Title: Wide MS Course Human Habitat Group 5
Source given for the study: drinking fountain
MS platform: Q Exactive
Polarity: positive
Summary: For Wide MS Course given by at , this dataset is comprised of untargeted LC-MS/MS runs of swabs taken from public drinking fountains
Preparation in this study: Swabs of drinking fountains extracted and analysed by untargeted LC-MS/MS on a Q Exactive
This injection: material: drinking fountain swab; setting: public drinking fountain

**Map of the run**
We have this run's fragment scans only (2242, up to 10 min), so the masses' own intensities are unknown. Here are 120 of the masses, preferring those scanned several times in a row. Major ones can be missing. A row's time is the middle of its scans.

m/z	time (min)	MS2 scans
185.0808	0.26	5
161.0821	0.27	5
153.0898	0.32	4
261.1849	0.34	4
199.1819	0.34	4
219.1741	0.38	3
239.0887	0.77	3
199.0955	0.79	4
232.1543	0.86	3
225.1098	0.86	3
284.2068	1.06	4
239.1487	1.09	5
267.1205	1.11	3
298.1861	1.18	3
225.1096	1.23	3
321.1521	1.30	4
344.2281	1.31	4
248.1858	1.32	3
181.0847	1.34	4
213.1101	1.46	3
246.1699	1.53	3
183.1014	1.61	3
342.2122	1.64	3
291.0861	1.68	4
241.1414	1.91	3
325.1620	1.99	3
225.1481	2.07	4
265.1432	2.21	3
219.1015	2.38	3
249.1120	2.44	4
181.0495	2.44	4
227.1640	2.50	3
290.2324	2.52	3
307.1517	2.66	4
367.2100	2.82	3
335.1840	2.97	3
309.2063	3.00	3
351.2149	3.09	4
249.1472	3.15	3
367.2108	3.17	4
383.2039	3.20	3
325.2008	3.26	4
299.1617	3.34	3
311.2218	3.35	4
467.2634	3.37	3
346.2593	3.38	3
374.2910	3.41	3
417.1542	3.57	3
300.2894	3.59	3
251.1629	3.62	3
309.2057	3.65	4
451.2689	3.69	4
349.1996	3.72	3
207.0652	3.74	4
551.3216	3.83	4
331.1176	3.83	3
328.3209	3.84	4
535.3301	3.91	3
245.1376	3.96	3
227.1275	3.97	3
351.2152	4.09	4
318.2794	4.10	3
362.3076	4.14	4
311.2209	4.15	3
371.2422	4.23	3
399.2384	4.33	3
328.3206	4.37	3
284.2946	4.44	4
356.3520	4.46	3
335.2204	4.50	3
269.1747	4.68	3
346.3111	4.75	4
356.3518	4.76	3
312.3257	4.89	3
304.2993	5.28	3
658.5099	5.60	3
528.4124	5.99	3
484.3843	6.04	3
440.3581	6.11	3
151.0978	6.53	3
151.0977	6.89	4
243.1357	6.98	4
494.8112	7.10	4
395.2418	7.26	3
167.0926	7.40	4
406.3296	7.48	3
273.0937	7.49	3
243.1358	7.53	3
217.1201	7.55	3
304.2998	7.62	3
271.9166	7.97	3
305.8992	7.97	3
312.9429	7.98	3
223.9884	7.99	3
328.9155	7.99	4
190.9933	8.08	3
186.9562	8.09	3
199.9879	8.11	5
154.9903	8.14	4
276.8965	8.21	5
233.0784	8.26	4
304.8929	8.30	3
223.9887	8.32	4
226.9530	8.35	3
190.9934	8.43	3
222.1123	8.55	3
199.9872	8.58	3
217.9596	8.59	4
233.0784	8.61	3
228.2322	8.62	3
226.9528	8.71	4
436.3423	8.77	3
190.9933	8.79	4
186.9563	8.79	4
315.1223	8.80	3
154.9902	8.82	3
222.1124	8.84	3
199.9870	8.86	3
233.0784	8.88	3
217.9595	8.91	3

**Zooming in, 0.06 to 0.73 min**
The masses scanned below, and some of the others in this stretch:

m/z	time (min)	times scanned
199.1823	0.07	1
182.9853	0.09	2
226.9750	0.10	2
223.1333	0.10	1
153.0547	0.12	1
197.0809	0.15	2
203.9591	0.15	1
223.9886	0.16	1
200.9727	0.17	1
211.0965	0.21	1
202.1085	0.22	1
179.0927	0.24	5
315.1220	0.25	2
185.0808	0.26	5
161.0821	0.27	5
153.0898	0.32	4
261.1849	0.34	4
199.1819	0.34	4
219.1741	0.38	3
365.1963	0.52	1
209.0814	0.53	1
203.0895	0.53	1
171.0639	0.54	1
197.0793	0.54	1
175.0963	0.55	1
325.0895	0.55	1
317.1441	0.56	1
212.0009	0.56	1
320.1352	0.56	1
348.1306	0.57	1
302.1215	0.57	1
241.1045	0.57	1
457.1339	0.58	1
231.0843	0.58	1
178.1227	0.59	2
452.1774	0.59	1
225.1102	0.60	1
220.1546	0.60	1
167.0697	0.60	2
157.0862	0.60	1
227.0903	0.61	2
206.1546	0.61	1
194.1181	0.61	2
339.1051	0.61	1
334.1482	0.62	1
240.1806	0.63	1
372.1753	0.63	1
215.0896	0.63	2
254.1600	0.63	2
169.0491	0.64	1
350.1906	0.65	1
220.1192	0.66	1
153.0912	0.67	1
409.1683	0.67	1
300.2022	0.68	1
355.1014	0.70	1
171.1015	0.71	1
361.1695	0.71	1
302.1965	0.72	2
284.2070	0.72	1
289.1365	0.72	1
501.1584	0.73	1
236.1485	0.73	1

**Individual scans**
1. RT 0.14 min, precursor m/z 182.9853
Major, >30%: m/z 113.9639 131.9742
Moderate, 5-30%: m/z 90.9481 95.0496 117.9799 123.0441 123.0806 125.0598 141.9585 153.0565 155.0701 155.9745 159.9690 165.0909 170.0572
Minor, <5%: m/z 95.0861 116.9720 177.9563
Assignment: Probably not a sample metabolite as such: iron adduct ion, FeC5H7N2O2+. A better scan would help confirm this. Estimated probability 0.76.

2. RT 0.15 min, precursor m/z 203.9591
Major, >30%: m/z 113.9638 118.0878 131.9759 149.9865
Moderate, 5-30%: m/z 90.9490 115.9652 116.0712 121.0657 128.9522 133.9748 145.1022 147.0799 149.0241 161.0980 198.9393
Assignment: Reads as inorganic or metal-containing ion. A better scan would help confirm this. Estimated probability 0.78.

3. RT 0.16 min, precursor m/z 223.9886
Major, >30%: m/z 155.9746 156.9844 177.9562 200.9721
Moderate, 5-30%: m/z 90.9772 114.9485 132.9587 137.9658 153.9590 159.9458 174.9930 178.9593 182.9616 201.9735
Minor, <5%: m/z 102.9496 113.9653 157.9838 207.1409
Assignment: Reads as inorganic or metal-containing ion. Estimated probability 0.80.

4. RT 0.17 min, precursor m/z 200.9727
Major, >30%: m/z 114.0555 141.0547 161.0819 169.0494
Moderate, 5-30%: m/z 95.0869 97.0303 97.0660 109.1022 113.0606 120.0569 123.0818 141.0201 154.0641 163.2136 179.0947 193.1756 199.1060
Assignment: Reads as inorganic or metal-containing ion. A better scan would help confirm this. Estimated probability 0.78.

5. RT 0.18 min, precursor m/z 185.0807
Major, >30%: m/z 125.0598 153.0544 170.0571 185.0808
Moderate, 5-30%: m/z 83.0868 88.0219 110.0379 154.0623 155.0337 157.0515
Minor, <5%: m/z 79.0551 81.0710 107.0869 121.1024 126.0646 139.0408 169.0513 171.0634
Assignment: Likely formula C9H12O4 ([M+H]+, ion C9H13O4+). Estimated probability 0.99. Class: Phenols.
Peak formulas, by exact mass: 125.0598: C7H9O2+ (C2H4O2 lost); 153.0544: C8H9O3+ (CH4O lost); 154.0623: C8H10O3+•; 155.0337: C7H7O4+ (C2H6 lost); 170.0571: C8H10O4+•; 185.0808: precursor

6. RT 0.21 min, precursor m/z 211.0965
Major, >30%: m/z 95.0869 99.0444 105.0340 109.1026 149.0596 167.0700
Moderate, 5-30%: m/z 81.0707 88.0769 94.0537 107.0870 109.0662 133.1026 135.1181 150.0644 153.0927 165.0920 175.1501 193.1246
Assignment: Composition C11H15O4+; not identified further. A better scan would help confirm this. Estimated probability 0.97.
Peak formulas, by exact mass: 81.0707: C6H9+; 99.0444: C5H7O2+; 105.0340: C7H5O+; 149.0596: C9H9O2+ (C2H6O2 lost); 165.0920: C10H13O2+ (CH2O2 lost); 167.0700: C9H11O3+ (C2H4O lost)

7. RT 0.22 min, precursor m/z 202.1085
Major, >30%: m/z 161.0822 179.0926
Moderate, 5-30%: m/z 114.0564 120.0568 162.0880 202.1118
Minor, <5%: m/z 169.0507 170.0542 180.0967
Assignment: Composition C10H12N5+; not identified further. Estimated probability 0.99.
Peak formulas, by exact mass: 161.0822: C8H9N4+ (C2H3N lost)

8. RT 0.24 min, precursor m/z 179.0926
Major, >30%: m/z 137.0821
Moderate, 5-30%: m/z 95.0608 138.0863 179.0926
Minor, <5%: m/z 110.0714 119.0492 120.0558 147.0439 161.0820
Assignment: Composition C8H11N4O+; not identified further. Estimated probability 1.00.
Peak formulas, by exact mass: 95.0608: C5H7N2+ (C3H4N2O lost); 120.0558: C6H6N3+ (C2H5NO lost); 137.0821: C6H9N4+ (C2H2O lost); 179.0926: precursor

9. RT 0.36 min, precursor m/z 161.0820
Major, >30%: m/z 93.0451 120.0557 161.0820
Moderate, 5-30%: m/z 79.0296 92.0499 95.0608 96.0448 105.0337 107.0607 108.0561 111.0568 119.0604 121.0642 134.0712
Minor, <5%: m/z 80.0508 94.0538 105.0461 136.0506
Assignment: Composition C8H9N4+; not identified further. Estimated probability 0.97.
Peak formulas, by exact mass: 79.0296: C4H3N2+ (C4H6N2 lost); 92.0499: C6H6N+ (C2H3N3 lost); 93.0451: C5H5N2+ (C3H4N2 lost); 95.0608: C5H7N2+ (C3H2N2 lost); 107.0607: C6H7N2+ (C2H2N2 lost); 108.0561: C5H6N3+ (C3H3N lost); 119.0604: C7H7N2+ (CH2N2 lost); 120.0557: C6H6N3+ (C2H3N lost); 121.0642: C6H7N3+•; 134.0712: C7H8N3+ (HCN lost); 161.0820: precursor

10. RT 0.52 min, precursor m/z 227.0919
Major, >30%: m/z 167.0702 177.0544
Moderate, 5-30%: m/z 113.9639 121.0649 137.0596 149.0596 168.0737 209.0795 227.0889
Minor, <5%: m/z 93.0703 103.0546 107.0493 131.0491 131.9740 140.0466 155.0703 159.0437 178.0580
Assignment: Likely formula C11H14O5 ([M+H]+, ion C11H15O5+). Estimated probability 0.98.
Peak formulas, by exact mass: 121.0649: C8H9O+; 131.0491: C9H7O+; 137.0596: C8H9O2+ (C3H6O3 lost); 149.0596: C9H9O2+ (C2H6O3 lost); 159.0437: C10H7O2+; 167.0702: C9H11O3+ (C2H4O2 lost); 177.0544: C10H9O3+; 227.0889: precursor

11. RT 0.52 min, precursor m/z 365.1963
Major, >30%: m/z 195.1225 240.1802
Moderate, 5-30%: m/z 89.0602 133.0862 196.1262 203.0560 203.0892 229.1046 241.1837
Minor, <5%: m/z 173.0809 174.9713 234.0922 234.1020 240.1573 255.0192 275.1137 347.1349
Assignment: By mass alone: 133.0862 C6H13O3+, 89.0602 C4H9O2+.

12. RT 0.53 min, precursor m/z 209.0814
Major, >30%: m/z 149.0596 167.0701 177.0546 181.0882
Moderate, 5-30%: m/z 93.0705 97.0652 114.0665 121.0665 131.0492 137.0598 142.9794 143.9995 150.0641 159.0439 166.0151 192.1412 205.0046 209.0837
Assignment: Composition C11H13O4+; not identified further. Estimated probability 1.00.
Peak formulas, by exact mass: 93.0705: C7H9+; 97.0652: C6H9O+; 131.0492: C9H7O+ (C2H6O3 lost); 137.0598: C8H9O2+ (C3H4O2 lost); 149.0596: C9H9O2+ (C2H4O2 lost); 159.0439: C10H7O2+; 167.0701: C9H11O3+ (C2H2O lost); 177.0546: C10H9O3+ (CH4O lost)

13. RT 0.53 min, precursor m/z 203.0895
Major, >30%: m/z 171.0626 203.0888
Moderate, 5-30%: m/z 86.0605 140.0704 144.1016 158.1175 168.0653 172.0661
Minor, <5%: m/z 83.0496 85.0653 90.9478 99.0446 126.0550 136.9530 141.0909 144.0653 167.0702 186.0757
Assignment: Best ion formula, uncertain: C7H16NaO5+. This spectrum alone may not be enough to confirm it. Estimated probability 0.82.
Peak formulas, by exact mass: 85.0653: C5H9O+; 171.0626: C6H12NaO4+ (CH4O lost); 203.0888: precursor

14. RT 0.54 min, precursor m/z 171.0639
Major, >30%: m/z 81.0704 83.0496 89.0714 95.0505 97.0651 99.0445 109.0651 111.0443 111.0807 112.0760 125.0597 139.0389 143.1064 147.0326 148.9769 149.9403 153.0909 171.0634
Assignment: Likely formula C8H10O4 ([M+H]+, ion C8H11O4+).

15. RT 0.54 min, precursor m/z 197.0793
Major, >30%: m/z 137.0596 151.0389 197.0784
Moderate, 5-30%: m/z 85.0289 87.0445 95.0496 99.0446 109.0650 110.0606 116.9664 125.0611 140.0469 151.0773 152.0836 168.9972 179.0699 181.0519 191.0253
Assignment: Composition C8H14NaO4+; not identified further. This ion alone may not settle the call.

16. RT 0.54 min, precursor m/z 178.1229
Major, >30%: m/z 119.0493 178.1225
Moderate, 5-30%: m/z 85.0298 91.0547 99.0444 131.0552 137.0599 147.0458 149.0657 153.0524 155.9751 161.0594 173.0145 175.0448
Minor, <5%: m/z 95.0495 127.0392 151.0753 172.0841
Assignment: Best ion formula, uncertain: C11H16NO+.

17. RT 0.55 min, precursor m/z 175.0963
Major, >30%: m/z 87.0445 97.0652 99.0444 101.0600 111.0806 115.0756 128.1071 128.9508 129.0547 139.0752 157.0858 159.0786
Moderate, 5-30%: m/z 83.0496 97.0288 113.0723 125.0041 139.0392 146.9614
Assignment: Likely formula C8H14O4 ([M+H]+, ion C8H15O4+). Estimated probability 0.94.
Peak formulas, by exact mass: 83.0496: C5H7O+ (C3H8O3 lost); 87.0445: C4H7O2+ (C4H8O2 lost); 97.0288: C5H5O2+; 97.0652: C6H9O+ (C2H6O3 lost); 99.0444: C5H7O2+ (C3H8O2 lost); 101.0600: C5H9O2+ (C3H6O2 lost); 111.0806: C7H11O+ (CH2O2 + H2O lost); 115.0756: C6H11O2+ (C2H4O2 lost); 129.0547: C6H9O3+ (C2H6O lost); 139.0752: C8H11O2+ (2 H2O lost); 157.0858: C8H13O3+ (H2O lost)

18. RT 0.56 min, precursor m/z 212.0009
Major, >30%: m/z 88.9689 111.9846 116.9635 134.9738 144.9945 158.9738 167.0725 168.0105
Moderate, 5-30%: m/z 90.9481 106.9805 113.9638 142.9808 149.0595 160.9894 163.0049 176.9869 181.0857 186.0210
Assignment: Probably not a sample metabolite as such: iron adduct ion, FeC7H10NO3+. Estimated probability 0.93.

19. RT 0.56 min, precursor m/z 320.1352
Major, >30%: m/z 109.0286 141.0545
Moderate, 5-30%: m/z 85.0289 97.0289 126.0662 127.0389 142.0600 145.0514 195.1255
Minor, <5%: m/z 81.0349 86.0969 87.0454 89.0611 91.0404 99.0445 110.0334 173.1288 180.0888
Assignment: Likely formula C13H18O8 ([M+NH4]+, ion C13H22NO8+). Estimated probability 0.97. Class: Organooxygen compounds.
Chance of each structure for C13H18O8 [M+NH4]+: 26% Methoxybenzenediol + O-Hex, COc1cc(O)ccc1OC1OC(CO)C(O)C(O)C1O; 13% COc1cc(O)cc(OC2OC(CO)C(O)C(O)C2O)c1; 12% Tachioside, COc1cc(OC2OC(CO)C(O)C(O)C2O)ccc1O; 7% COc1ccc(O)c(OC2OC(CO)C(O)C(O)C2O)c1; 6% COc1c(O)cccc1OC1OC(CO)C(O)C(O)C1O; 36% not listed
Peak formulas, by exact mass: 85.0289: C4H5O2+; 97.0289: C5H5O2+; 109.0286: C6H5O2+; 127.0389: C6H7O3+; 141.0545: C7H9O3+

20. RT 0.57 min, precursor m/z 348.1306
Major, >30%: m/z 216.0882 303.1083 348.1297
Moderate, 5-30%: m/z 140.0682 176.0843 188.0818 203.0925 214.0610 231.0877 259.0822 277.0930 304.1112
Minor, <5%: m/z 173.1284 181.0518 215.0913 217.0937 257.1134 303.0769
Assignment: [M+H]+ of C15H17N5O5: Kinetin Riboside, OCC1OC(n2cnc3c(NCc4ccco4)ncnc32)C(O)C1O, or an isomer much like it. Estimated probability 0.91.
Chance of each structure for C15H17N5O5 [M+H]+: 48% Kinetin Riboside, OCC1OC(n2cnc3c(NCc4ccco4)ncnc32)C(O)C1O; 6% CC#Cc1nc(N)c2c(C(N)=O)cn(C3OC(CO)C(O)C3O)c2n1; 46% not listed
Peak formulas, by exact mass: 188.0818: C10H10N3O+; 203.0925: C10H11N4O+; 214.0610: C11H8N3O2+; 215.0913: C10H15O5+; 216.0882: C10H10N5O+; 231.0877: C11H11N4O2+; 259.0822: C12H11N4O3+ (C3H7NO2 lost); 277.0930: C12H13N4O4+ (C3H5NO lost); 303.1083: C14H15N4O4+ (CH3NO lost); 348.1297: precursor

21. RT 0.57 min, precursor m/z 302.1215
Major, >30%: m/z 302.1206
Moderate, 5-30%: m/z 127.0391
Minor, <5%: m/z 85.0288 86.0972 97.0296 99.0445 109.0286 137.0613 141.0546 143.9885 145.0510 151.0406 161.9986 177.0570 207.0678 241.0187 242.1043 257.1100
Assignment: By mass alone: 145.0510 C7H5N4+, 141.0546 C7H9O3+, 109.0286 C6H5O2+, 99.0445 C5H7O2+, 85.0288 C4H5O2+.

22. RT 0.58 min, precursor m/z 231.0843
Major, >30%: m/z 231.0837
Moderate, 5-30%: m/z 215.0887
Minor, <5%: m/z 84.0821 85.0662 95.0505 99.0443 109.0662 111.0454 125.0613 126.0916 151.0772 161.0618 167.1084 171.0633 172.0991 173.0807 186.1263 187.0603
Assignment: Best ion formula, uncertain: C8H16NaO6+. This ion alone may not settle the call.

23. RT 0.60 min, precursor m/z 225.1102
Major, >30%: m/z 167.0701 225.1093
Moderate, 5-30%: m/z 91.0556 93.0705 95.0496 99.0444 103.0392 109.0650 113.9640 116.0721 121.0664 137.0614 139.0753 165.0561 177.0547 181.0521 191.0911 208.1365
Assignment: Best ion formula, uncertain: C10H18NaO4+.

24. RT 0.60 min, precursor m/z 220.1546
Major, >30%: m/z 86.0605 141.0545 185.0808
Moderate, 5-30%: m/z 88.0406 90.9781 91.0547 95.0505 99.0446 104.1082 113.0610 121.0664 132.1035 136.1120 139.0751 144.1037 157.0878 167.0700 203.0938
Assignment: Composition C10H22NO4+; not identified further. This ion alone may not settle the call.

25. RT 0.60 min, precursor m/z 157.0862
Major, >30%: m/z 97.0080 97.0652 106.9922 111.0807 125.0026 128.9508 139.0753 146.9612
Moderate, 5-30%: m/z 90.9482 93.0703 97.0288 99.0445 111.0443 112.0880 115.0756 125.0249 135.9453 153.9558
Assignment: Appears at about the same time as scan 17, and the two masses fit one molecule, C8H14O4, as [M+H]+ there and [M+H-H2O]+ here. The ion is then C8H13O3+.

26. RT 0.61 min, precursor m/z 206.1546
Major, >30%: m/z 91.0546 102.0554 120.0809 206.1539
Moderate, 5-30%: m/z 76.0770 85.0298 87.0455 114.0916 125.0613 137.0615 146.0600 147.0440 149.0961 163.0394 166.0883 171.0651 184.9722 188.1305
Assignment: By mass alone: 149.0961 C10H13O+, 120.0809 C8H10N+, 114.0916 C6H12NO+, 91.0546 C7H7+. Possible markers: 120.0809 (phenylalanine immonium), 91.0546 (benzyl or tropylium).

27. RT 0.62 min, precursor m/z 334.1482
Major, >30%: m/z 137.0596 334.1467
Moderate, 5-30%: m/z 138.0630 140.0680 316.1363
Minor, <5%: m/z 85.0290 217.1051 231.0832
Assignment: No annotation.

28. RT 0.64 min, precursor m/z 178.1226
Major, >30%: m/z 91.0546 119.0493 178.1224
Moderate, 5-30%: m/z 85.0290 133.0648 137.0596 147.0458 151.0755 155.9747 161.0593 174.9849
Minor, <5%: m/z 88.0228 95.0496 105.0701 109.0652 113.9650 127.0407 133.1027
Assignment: Composition C11H16NO+; not identified further. Estimated probability 0.94.
Peak formulas, by exact mass: 91.0546: C7H7+ (C4H9NO lost); 95.0496: C6H7O+ (C5H9N lost); 105.0701: C8H9+ (C3H7NO lost); 109.0652: C7H9O+ (C4H7N lost); 119.0493: C8H7O+ (C3H9N lost); 133.0648: C9H9O+ (C2H7N lost); 178.1224: precursor

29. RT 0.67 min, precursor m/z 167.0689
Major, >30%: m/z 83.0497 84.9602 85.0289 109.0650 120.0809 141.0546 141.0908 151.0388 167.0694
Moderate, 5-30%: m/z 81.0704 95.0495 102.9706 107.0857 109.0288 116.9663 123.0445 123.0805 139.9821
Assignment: By mass alone: 141.0546 C7H9O3+, 123.0805 C8H11O+, 123.0445 C7H7O2+, 109.0650 C7H9O+, 109.0288 C6H5O2+, 107.0857 C8H11+, 95.0495 C6H7O+, 85.0289 C4H5O2+, 83.0497 C5H7O+, 81.0704 C6H9+.

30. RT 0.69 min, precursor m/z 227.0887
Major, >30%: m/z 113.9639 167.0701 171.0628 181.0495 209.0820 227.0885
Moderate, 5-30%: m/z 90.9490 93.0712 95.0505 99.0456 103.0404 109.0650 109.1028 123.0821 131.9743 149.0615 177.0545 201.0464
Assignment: Composition C9H16NaO5+; not identified further. This ion alone may not settle the call.

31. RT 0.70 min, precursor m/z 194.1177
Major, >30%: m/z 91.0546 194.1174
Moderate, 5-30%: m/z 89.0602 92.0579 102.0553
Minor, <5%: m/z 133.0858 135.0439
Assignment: Composition C11H16NO2+; not identified further. Estimated probability 0.99.
Peak formulas, by exact mass: 91.0546: C7H7+; 102.0553: C4H8NO2+ (C7H8 lost); 194.1174: precursor

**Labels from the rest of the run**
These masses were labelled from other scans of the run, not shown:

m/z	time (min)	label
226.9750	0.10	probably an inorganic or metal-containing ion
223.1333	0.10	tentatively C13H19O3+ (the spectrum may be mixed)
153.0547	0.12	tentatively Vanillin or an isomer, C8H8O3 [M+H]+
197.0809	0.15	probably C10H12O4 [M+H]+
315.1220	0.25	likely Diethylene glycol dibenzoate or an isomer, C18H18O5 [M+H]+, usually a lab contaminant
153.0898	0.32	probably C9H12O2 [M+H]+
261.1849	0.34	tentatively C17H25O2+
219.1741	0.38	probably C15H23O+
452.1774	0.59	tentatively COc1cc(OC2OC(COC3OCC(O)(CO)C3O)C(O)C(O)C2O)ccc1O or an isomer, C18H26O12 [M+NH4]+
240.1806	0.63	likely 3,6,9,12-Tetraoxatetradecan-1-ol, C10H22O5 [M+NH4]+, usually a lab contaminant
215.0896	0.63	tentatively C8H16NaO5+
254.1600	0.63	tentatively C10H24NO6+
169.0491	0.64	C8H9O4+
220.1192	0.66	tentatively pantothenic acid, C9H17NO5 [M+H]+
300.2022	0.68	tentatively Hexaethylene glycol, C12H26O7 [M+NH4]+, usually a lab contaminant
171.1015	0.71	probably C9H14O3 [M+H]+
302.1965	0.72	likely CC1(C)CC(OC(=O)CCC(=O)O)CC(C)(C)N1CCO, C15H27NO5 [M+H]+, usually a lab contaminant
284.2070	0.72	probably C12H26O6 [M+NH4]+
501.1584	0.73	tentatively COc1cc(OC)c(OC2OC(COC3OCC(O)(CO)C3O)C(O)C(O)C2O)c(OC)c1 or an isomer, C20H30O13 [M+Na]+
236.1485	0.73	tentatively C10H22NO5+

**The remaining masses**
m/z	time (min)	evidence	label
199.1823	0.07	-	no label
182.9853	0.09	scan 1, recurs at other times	probably an iron adduct ion (perhaps background, or a peak's tail)
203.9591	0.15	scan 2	probably an inorganic or metal-containing ion
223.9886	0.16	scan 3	probably an inorganic or metal-containing ion
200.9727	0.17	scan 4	probably an inorganic or metal-containing ion
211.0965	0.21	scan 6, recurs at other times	probably C11H15O4+ (perhaps background, or a peak's tail)
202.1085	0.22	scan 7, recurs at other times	C10H12N5+ (perhaps background, or a peak's tail)
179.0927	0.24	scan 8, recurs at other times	C8H11N4O+ (perhaps background, or a peak's tail)
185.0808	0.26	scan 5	probably C9H12O4 [M+H]+
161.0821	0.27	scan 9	C8H9N4+
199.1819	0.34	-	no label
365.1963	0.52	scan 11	no label
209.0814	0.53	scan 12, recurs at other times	C11H13O4+ (perhaps background, or a peak's tail)
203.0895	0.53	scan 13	tentatively C7H16NaO5+
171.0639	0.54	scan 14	probably C8H10O4 [M+H]+
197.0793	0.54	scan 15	probably C8H14NaO4+
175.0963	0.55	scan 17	probably C8H14O4 [M+H]+
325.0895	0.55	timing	probably [M+Na]+ of the molecule that gives 320.1352 (C13H18O8)
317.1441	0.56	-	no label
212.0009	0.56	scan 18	probably an iron adduct ion
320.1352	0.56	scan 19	probably C13H18O8 [M+NH4]+
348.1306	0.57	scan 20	Kinetin Riboside or an isomer, C15H17N5O5 [M+H]+
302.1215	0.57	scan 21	no label
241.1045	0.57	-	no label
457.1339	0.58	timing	probably [M+Na]+ of the molecule that gives 452.1774 (C18H26O12)
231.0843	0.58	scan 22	tentatively C8H16NaO6+
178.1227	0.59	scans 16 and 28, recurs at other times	tentatively C11H16NO+ (perhaps background, or a peak's tail)
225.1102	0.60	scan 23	tentatively C10H18NaO4+
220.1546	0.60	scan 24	probably C10H22NO4+
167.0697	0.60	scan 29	no label
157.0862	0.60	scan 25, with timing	probably [M+H-H2O]+ of the molecule that gives 175.0963 (C8H14O4)
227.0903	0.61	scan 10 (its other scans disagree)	probably C11H14O5 [M+H]+
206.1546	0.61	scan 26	no label
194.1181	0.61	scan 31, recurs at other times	C11H16NO2+ (perhaps background, or a peak's tail)
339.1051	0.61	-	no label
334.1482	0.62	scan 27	no label
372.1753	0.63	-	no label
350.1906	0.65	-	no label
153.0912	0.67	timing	probably [M+H-H2O]+ of the molecule that gives 171.1015 (C9H14O3)
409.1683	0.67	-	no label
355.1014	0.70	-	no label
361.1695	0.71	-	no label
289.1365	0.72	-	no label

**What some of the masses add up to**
- At 0.55 min, 2 masses probably come from one molecule, C8H14O4: 175.0963 [M+H]+ and 157.0862 [M+H-H2O]+.
- At 0.56 min, 2 masses probably come from one molecule, C13H18O8: 320.1352 [M+NH4]+ and 325.0895 [M+Na]+.
- At 0.59 min, 2 masses probably come from one molecule, tentatively COc1cc(OC2OC(COC3OCC(O)(CO)C3O)C(O)C(O)C2O)ccc1O or an isomer (C18H26O12): 452.1774 [M+NH4]+ and 457.1339 [M+Na]+.
- At 0.71 min, 2 masses probably come from one molecule, C9H14O3: 171.1015 [M+H]+ and 153.0912 [M+H-H2O]+.